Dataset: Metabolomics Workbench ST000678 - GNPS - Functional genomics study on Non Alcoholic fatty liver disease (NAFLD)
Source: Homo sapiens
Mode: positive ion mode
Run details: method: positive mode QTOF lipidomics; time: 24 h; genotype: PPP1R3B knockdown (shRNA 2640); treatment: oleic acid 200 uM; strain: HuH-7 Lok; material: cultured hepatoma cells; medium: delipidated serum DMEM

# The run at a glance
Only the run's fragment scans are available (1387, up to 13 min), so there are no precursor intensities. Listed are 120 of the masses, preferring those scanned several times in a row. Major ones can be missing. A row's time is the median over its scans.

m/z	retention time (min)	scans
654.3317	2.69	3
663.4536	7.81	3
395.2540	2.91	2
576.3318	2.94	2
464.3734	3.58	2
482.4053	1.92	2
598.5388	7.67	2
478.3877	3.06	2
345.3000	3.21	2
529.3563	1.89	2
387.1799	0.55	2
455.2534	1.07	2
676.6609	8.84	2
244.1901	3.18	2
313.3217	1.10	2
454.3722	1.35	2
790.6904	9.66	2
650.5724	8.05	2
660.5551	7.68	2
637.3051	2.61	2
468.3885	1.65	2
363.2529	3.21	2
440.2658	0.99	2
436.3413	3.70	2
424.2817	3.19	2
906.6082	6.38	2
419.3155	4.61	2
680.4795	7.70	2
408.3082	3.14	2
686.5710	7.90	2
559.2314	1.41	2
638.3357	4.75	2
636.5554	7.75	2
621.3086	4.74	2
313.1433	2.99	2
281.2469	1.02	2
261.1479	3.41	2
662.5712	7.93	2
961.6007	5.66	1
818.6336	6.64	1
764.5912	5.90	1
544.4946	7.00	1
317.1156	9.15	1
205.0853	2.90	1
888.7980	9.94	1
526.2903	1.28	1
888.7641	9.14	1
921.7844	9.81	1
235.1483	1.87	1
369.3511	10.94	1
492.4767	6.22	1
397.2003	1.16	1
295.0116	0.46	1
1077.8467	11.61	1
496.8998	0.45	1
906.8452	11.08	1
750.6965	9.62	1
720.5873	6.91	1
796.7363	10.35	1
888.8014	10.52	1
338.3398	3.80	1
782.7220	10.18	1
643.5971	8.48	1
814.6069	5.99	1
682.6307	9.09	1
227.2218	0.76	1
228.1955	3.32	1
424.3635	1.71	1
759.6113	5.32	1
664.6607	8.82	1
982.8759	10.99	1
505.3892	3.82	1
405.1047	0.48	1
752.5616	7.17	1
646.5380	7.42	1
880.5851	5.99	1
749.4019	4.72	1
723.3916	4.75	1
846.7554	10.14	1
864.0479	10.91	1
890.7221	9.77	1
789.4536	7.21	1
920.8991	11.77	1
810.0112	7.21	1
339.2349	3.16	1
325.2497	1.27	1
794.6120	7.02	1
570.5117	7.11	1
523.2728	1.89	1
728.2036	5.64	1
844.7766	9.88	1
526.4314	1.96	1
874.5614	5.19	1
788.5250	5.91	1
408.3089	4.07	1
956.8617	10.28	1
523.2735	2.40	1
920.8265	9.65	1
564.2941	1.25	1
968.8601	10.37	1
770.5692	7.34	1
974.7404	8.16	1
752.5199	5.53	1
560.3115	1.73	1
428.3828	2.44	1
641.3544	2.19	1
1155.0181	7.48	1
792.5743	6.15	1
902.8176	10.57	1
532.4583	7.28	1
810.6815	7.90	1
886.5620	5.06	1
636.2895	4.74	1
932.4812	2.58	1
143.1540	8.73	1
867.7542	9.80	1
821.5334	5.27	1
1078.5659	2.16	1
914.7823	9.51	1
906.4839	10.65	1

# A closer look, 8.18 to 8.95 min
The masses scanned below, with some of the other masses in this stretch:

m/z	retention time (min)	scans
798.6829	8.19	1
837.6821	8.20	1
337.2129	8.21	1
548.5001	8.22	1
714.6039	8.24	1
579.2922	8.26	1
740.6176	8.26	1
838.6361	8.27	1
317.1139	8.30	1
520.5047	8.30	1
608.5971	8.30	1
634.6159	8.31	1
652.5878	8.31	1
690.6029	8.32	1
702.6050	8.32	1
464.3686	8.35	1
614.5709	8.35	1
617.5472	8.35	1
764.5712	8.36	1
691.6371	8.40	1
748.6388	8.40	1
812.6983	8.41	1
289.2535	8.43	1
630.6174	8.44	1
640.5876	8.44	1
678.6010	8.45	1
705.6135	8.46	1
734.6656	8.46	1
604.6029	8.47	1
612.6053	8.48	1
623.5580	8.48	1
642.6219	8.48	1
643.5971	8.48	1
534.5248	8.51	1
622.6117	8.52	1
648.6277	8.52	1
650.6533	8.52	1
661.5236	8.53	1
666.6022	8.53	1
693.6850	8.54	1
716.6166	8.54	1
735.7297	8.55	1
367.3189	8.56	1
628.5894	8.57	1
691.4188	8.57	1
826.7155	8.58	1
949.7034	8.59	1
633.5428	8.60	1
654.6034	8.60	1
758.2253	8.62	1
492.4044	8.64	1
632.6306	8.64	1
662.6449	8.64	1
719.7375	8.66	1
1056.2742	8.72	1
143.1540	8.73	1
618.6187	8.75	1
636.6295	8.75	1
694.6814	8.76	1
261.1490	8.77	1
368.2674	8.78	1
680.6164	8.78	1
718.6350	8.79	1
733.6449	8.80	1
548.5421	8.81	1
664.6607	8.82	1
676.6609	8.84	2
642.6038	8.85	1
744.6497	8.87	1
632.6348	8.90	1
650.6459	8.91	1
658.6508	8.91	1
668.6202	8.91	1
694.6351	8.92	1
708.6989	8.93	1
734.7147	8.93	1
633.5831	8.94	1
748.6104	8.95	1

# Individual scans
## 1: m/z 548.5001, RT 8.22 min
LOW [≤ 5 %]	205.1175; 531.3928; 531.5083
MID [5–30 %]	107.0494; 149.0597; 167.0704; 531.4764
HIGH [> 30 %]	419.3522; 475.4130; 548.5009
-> Fragments: 475.4130 C31H55O3+, 419.3522 C27H47O3+. [M+NH4]+ of C35H62O3; probably Irganox 1076, CCCCCCCCCCCCCCCCCCOC(=O)CCc1cc(C(C)(C)C)c(O)c(C(C)(C)C)c1 or a near isomer. Confidence 0.77. Class: Fatty Acyls.

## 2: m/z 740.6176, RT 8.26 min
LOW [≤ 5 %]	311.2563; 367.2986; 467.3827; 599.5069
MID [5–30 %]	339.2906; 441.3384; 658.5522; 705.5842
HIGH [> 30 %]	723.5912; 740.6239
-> Fragments: 723.5912 C47H79O5+, 705.5842 C47H77O4+, 441.3384 C29H45O3+, 339.2906 C21H39O3+. Fragments are those of a diacylglycerol. Mass fits DG 18:1_26:6, C47H78O5, as [M+NH4]+. Double-bond positions are not determined.

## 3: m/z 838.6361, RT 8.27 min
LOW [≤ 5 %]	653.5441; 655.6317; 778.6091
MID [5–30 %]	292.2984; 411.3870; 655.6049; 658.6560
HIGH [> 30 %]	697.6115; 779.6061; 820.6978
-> phosphatidylethanolamine; PE 43:4; C48H88NO8P; [M+H]+. Sum composition; the individual chains are not resolved.

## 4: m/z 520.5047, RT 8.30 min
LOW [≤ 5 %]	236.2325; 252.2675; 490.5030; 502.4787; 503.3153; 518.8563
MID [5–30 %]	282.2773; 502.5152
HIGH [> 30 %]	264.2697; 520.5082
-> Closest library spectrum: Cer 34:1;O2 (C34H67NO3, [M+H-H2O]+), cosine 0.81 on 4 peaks; too weak to name it.

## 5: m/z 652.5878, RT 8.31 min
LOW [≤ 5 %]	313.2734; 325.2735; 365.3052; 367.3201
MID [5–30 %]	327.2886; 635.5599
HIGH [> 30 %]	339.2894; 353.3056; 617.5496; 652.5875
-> DG 18:1_19:1, C40H74O5, [M+NH4]+; diacylglycerol by its class-specific fragments. Chain lengths come from the fragments; sn-positions and double-bond positions are open.

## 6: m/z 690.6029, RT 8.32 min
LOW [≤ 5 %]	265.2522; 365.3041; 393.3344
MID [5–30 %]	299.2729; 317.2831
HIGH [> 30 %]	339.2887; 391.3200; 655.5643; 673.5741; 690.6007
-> DG 18:1_22:3, C43H76O5, [M+NH4]+; diacylglycerol by its class-specific fragments.

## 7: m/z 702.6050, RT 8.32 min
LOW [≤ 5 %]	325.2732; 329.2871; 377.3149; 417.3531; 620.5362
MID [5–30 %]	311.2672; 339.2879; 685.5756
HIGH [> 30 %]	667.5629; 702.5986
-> diacylglycerol; DG 18:1_23:4; C44H76O5; [M+NH4]+. Double-bond positions are not determined.

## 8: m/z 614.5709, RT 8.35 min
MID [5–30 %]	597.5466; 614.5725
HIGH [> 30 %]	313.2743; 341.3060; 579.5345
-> diacylglycerol; DG 16:0_18:0; C37H72O5; [M+NH4]+. Branching and the place of the chain on the backbone are not determined.

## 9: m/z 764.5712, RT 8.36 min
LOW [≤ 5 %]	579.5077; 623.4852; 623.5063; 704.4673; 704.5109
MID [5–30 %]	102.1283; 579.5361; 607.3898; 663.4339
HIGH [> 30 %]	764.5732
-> Low-mass fragments fit 102.1283 C6H16N+.

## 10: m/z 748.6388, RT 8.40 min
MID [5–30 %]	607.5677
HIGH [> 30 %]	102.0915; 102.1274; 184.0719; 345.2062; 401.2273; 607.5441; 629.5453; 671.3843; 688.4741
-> Low-mass fragments fit 102.1274 C6H16N+, 102.0915 C5H12NO+.

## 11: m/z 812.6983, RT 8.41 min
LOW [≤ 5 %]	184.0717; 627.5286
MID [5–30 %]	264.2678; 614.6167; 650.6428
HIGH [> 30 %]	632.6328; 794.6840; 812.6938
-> C48H94NO8+; most likely C48H93NO8 as [M+H]+. No structure assigned. Confidence 1.00. Class: Sphingolipids.

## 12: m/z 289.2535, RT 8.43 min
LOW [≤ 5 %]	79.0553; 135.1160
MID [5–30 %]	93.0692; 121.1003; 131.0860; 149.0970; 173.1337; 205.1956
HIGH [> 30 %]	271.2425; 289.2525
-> Ion formula C20H33O+; adduct and structure open. Confidence 0.98.

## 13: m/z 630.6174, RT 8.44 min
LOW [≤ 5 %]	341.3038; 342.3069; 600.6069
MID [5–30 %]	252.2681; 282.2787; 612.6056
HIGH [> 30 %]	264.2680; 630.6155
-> Ion formula C42H80NO2+; adduct and structure open. Confidence 1.00. Class: Sphingolipids.

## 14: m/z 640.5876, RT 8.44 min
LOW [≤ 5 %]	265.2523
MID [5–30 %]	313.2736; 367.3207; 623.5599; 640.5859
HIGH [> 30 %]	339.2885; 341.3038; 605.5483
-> DG 18:0_18:1, C39H74O5, [M+NH4]+; diacylglycerol by its class-specific fragments.

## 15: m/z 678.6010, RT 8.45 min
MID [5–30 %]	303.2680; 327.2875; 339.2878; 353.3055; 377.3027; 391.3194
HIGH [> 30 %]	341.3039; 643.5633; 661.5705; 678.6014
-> diacylglycerol; DG 39:3; C42H76O5; [M+NH4]+. Sum composition; the individual chains are not resolved.

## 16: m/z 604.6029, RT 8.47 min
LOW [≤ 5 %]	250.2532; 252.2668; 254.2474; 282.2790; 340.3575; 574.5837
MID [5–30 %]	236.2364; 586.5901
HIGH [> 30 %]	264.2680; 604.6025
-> Fragment formulas: 586.5901 C40H76NO+, 264.2680 C18H34N+, 236.2364 C16H30N+. Ion formula C40H78NO2+; adduct and structure open. Confidence 1.00.

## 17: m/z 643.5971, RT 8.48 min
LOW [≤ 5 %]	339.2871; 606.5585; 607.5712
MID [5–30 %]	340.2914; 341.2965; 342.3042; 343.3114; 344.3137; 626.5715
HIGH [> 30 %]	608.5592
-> Ion formula probably C38H79N2O5+. Confidence 0.69.

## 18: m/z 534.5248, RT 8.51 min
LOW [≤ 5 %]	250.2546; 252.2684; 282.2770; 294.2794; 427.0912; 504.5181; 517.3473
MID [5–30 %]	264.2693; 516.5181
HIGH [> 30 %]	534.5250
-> Fragments are those of a ceramide. Mass fits Cer 18:1;O2/17:0, C35H69NO3, as [M+H-H2O]+. Double-bond positions are not determined.

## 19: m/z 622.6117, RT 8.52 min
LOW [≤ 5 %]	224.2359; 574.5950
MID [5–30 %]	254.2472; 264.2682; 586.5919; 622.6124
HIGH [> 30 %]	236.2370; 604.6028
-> Neutral losses: H2O to 604.6028, 2 H2O to 586.5919. Tentatively the lipid Cer 40:1;O2 (C40H79NO3, [M+H]+). Confidence 0.56.

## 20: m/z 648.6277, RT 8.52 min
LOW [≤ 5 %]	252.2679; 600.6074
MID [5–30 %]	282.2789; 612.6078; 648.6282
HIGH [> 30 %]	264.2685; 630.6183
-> [M+H]+ of Cer 18:1;O2/24:1, C42H81NO3 (rule-based lipid annotation). Double-bond positions are not determined.

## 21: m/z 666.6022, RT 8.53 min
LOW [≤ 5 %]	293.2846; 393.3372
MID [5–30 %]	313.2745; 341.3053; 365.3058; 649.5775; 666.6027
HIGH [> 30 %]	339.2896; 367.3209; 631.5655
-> [M+NH4]+ of DG 18:1_20:1, C41H76O5 (rule-based lipid annotation). Chain lengths come from the fragments; sn-positions and double-bond positions are open.

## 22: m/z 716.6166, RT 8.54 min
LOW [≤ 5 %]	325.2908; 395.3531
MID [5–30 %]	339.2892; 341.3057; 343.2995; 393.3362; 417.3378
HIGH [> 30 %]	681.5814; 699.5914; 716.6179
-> diacylglycerol; DG 42:5; C45H78O5; [M+NH4]+.

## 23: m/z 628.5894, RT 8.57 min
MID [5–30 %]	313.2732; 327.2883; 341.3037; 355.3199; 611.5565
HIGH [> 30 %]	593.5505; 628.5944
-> Assigned ions: 593.5505 C38H73O4+, 355.3199 C22H43O3+, 341.3037 C21H41O3+, 327.2883 C20H39O3+. [M+NH4]+ of DG 35:0, C38H74O5 (rule-based lipid annotation).

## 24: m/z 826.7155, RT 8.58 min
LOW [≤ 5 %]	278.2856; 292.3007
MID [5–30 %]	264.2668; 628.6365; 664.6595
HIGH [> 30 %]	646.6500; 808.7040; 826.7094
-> Assigned product ions: 808.7040 C49H94NO7+, 646.6500 C43H84NO2+, 628.6365 C43H82NO+, 264.2668 C18H34N+. C49H96NO8+; most likely C49H95NO8 as [M+H]+. No structure assigned. Confidence 0.99. Class: Sphingolipids.

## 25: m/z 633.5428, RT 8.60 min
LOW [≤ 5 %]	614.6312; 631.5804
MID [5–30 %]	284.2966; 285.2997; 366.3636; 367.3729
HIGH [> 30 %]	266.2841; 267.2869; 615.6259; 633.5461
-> Appears at about the same time as scan 23, and the two masses fit one molecule, C38H74O5, as [M+NH4]+ there and [M+Na]+ here. That would make the ion C38H74NaO5+.

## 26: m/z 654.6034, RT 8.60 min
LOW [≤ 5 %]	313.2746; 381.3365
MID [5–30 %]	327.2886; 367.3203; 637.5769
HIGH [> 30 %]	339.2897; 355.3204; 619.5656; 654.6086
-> Lipid: DG 37:1 (C40H76O5, [M+NH4]+).

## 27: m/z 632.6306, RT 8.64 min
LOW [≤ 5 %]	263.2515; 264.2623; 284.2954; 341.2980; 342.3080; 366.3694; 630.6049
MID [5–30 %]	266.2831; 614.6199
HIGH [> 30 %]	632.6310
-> Ion formula C42H82NO2+; adduct and structure open. Confidence 1.00.

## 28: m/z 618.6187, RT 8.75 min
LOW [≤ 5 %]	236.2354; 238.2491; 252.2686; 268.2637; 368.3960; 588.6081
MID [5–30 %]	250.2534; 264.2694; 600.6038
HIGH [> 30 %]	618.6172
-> Peaks explained: 600.6038 C41H78NO+, 588.6081 C40H78NO+, 268.2637 C17H34NO+, 264.2694 C18H34N+, 252.2686 C17H34N+, 250.2534 C17H32N+. Ion formula C41H80NO2+; adduct and structure open. Confidence 0.99. Class: Sphingolipids.

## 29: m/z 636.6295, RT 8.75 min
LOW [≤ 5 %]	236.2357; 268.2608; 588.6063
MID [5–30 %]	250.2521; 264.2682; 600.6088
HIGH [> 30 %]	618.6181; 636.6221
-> Neutral losses: H2O to 618.6181. Assigned product ions: 618.6181 C41H80NO2+, 600.6088 C41H78NO+, 264.2682 C18H34N+, 250.2521 C17H32N+. Tentatively the lipid Cer 41:1;O2 (C41H81NO3, [M+H]+). Confidence 0.54.

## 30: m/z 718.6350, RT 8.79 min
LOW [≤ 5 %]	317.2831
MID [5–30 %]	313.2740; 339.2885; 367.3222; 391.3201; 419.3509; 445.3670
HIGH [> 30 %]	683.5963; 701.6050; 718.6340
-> Assigned ions: 701.6050 C45H81O5+, 683.5963 C45H79O4+. Ion formula probably C45H84NO5+.

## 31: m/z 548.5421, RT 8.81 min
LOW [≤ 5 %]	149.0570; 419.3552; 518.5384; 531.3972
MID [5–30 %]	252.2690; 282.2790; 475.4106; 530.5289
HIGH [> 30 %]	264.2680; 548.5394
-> The fragments point to ceramide: Cer 18:1;O2/18:0, C36H71NO3, [M+H-H2O]+.

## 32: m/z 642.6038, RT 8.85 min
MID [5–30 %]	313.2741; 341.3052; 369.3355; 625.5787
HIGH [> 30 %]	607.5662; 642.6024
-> Fragment formulas: 607.5662 C39H75O4+, 369.3355 C23H45O3+, 341.3052 C21H41O3+, 313.2741 C19H37O3+. DG 36:0, C39H76O5, [M+NH4]+; diacylglycerol by its class-specific fragments. Only the total of carbons and double bonds is known.

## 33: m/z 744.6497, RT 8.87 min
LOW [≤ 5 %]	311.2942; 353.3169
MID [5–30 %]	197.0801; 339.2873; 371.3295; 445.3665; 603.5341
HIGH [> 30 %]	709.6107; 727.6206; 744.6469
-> Fragment formulas: 727.6206 C47H83O5+, 709.6107 C47H81O4+, 339.2873 C21H39O3+. [M+NH4]+ of DG 18:1_26:4, C47H82O5 (rule-based lipid annotation). Chain lengths come from the fragments; sn-positions and double-bond positions are open.

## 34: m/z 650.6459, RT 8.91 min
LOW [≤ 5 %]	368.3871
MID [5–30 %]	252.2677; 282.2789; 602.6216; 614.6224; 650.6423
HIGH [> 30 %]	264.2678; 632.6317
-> ceramide; Cer 18:1;O2/24:0; C42H83NO3; [M+H]+. Double-bond positions are not determined.

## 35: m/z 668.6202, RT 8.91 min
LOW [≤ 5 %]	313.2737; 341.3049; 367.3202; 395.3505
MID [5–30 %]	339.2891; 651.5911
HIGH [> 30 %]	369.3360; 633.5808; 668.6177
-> diacylglycerol; DG 18:1_20:0; C41H78O5; [M+NH4]+.

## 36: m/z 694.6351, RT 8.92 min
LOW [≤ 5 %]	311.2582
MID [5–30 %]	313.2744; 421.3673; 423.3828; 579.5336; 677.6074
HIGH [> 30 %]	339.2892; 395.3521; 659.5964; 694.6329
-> Fragments are those of a diacylglycerol. Mass fits DG 18:1_22:1, C43H80O5, as [M+NH4]+.

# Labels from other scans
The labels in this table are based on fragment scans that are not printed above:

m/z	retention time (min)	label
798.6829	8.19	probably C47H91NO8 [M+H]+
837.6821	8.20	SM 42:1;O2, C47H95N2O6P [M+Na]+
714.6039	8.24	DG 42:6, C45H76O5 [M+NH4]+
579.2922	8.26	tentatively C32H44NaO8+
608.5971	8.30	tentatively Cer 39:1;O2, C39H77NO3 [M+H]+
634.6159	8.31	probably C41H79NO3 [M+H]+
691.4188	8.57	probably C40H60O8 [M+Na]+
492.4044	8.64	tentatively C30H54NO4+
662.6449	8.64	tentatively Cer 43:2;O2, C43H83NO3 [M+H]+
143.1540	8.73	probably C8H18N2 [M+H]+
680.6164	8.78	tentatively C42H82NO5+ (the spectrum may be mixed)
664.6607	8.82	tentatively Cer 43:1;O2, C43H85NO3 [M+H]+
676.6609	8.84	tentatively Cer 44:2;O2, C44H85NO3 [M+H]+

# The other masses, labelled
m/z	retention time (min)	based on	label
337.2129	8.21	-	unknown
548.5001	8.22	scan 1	likely Irganox 1076 or an isomer, C35H62O3 [M+NH4]+, usually a lab contaminant
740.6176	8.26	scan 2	DG 18:1_26:6, C47H78O5 [M+NH4]+
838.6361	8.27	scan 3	PE 43:4, C48H88NO8P [M+H]+
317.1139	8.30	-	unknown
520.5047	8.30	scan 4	unknown
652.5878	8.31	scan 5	DG 18:1_19:1, C40H74O5 [M+NH4]+
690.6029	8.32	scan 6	DG 18:1_22:3, C43H76O5 [M+NH4]+
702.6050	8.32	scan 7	DG 18:1_23:4, C44H76O5 [M+NH4]+
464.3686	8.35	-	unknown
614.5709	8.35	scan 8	DG 16:0_18:0, C37H72O5 [M+NH4]+
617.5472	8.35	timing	probably [M+H-H2O]+ of the molecule that gives 652.5878 (DG 18:1_19:1)
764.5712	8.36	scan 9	unknown
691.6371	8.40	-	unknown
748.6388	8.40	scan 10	unknown
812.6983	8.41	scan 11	probably C48H93NO8 [M+H]+
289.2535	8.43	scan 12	C20H33O+
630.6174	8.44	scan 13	C42H80NO2+
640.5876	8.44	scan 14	DG 18:0_18:1, C39H74O5 [M+NH4]+
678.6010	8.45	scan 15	DG 39:3, C42H76O5 [M+NH4]+
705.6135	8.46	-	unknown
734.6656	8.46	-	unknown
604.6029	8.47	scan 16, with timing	probably [M+H-H2O]+ of the molecule that gives 622.6117 (tentatively Cer 40:1;O2)
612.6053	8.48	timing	probably [M+H-2H2O]+ of the molecule that gives 648.6277 (Cer 18:1;O2/24:1)
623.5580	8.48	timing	probably [M+H]+ of the molecule that gives 640.5876 (DG 18:0_18:1)
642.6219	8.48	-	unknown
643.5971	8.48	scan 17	tentatively C38H79N2O5+
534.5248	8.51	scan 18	Cer 18:1;O2/17:0, C35H69NO3 [M+H-H2O]+
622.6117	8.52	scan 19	tentatively Cer 40:1;O2, C40H79NO3 [M+H]+
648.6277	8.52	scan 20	Cer 18:1;O2/24:1, C42H81NO3 [M+H]+
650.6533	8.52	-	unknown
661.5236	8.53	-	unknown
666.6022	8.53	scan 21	DG 18:1_20:1, C41H76O5 [M+NH4]+
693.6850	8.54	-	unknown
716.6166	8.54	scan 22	DG 42:5, C45H78O5 [M+NH4]+
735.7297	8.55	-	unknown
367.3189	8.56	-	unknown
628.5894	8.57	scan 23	DG 35:0, C38H74O5 [M+NH4]+
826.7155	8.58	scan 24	probably C49H95NO8 [M+H]+
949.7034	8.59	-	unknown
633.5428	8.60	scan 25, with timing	probably [M+Na]+ of the molecule that gives 628.5894 (DG 35:0)
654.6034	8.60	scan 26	DG 37:1, C40H76O5 [M+NH4]+
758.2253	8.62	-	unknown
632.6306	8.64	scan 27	C42H82NO2+
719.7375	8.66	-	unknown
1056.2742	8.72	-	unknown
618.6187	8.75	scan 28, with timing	probably [M+H-H2O]+ of the molecule that gives 636.6295 (tentatively Cer 41:1;O2)
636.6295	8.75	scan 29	tentatively Cer 41:1;O2, C41H81NO3 [M+H]+
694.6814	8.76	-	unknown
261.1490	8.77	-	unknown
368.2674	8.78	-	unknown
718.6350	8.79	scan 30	tentatively C45H84NO5+
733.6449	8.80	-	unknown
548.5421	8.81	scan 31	Cer 18:1;O2/18:0, C36H71NO3 [M+H-H2O]+
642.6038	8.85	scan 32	DG 36:0, C39H76O5 [M+NH4]+
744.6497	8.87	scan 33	DG 18:1_26:4, C47H82O5 [M+NH4]+
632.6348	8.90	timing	probably [M+H-H2O]+ of the molecule that gives 650.6459 (Cer 18:1;O2/24:0)
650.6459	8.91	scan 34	Cer 18:1;O2/24:0, C42H83NO3 [M+H]+
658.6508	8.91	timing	probably [M+H-H2O]+ of the molecule that gives 676.6609 (tentatively Cer 44:2;O2)
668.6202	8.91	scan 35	DG 18:1_20:0, C41H78O5 [M+NH4]+
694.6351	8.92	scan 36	DG 18:1_22:1, C43H80O5 [M+NH4]+
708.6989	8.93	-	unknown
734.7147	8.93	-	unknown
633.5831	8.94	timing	probably [M+H-H2O]+ of the molecule that gives 668.6202 (DG 18:1_20:0)
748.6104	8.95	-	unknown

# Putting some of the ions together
- At 8.31 min, 2 masses probably come from one molecule, DG 18:1_19:1 (C40H74O5): 652.5878 [M+NH4]+ and 617.5472 [M+H-H2O]+.
- At 8.44 min, 2 masses probably come from one molecule, DG 18:0_18:1 (C39H74O5): 640.5876 [M+NH4]+ and 623.5580 [M+H]+.
- At 8.52 min, 2 masses probably come from one molecule, tentatively Cer 40:1;O2 (C40H79NO3): 622.6117 [M+H]+ and 604.6029 [M+H-H2O]+.
- At 8.52 min, 2 masses probably come from one molecule, Cer 18:1;O2/24:1 (C42H81NO3): 648.6277 [M+H]+ and 612.6053 [M+H-2H2O]+.
- At 8.57 min, 2 masses probably come from one molecule, DG 35:0 (C38H74O5): 628.5894 [M+NH4]+ and 633.5428 [M+Na]+.
- At 8.75 min, 2 masses probably come from one molecule, tentatively Cer 41:1;O2 (C41H81NO3): 636.6295 [M+H]+ and 618.6187 [M+H-H2O]+.
- At 8.84 min, 2 masses probably come from one molecule, tentatively Cer 44:2;O2 (C44H85NO3): 676.6609 [M+H]+ and 658.6508 [M+H-H2O]+.
- At 8.91 min, 2 masses probably come from one molecule, Cer 18:1;O2/24:0 (C42H83NO3): 650.6459 [M+H]+ and 632.6348 [M+H-H2O]+.
- At 8.91 min, 2 masses probably come from one molecule, DG 18:1_20:0 (C41H78O5): 668.6202 [M+NH4]+ and 633.5831 [M+H-H2O]+.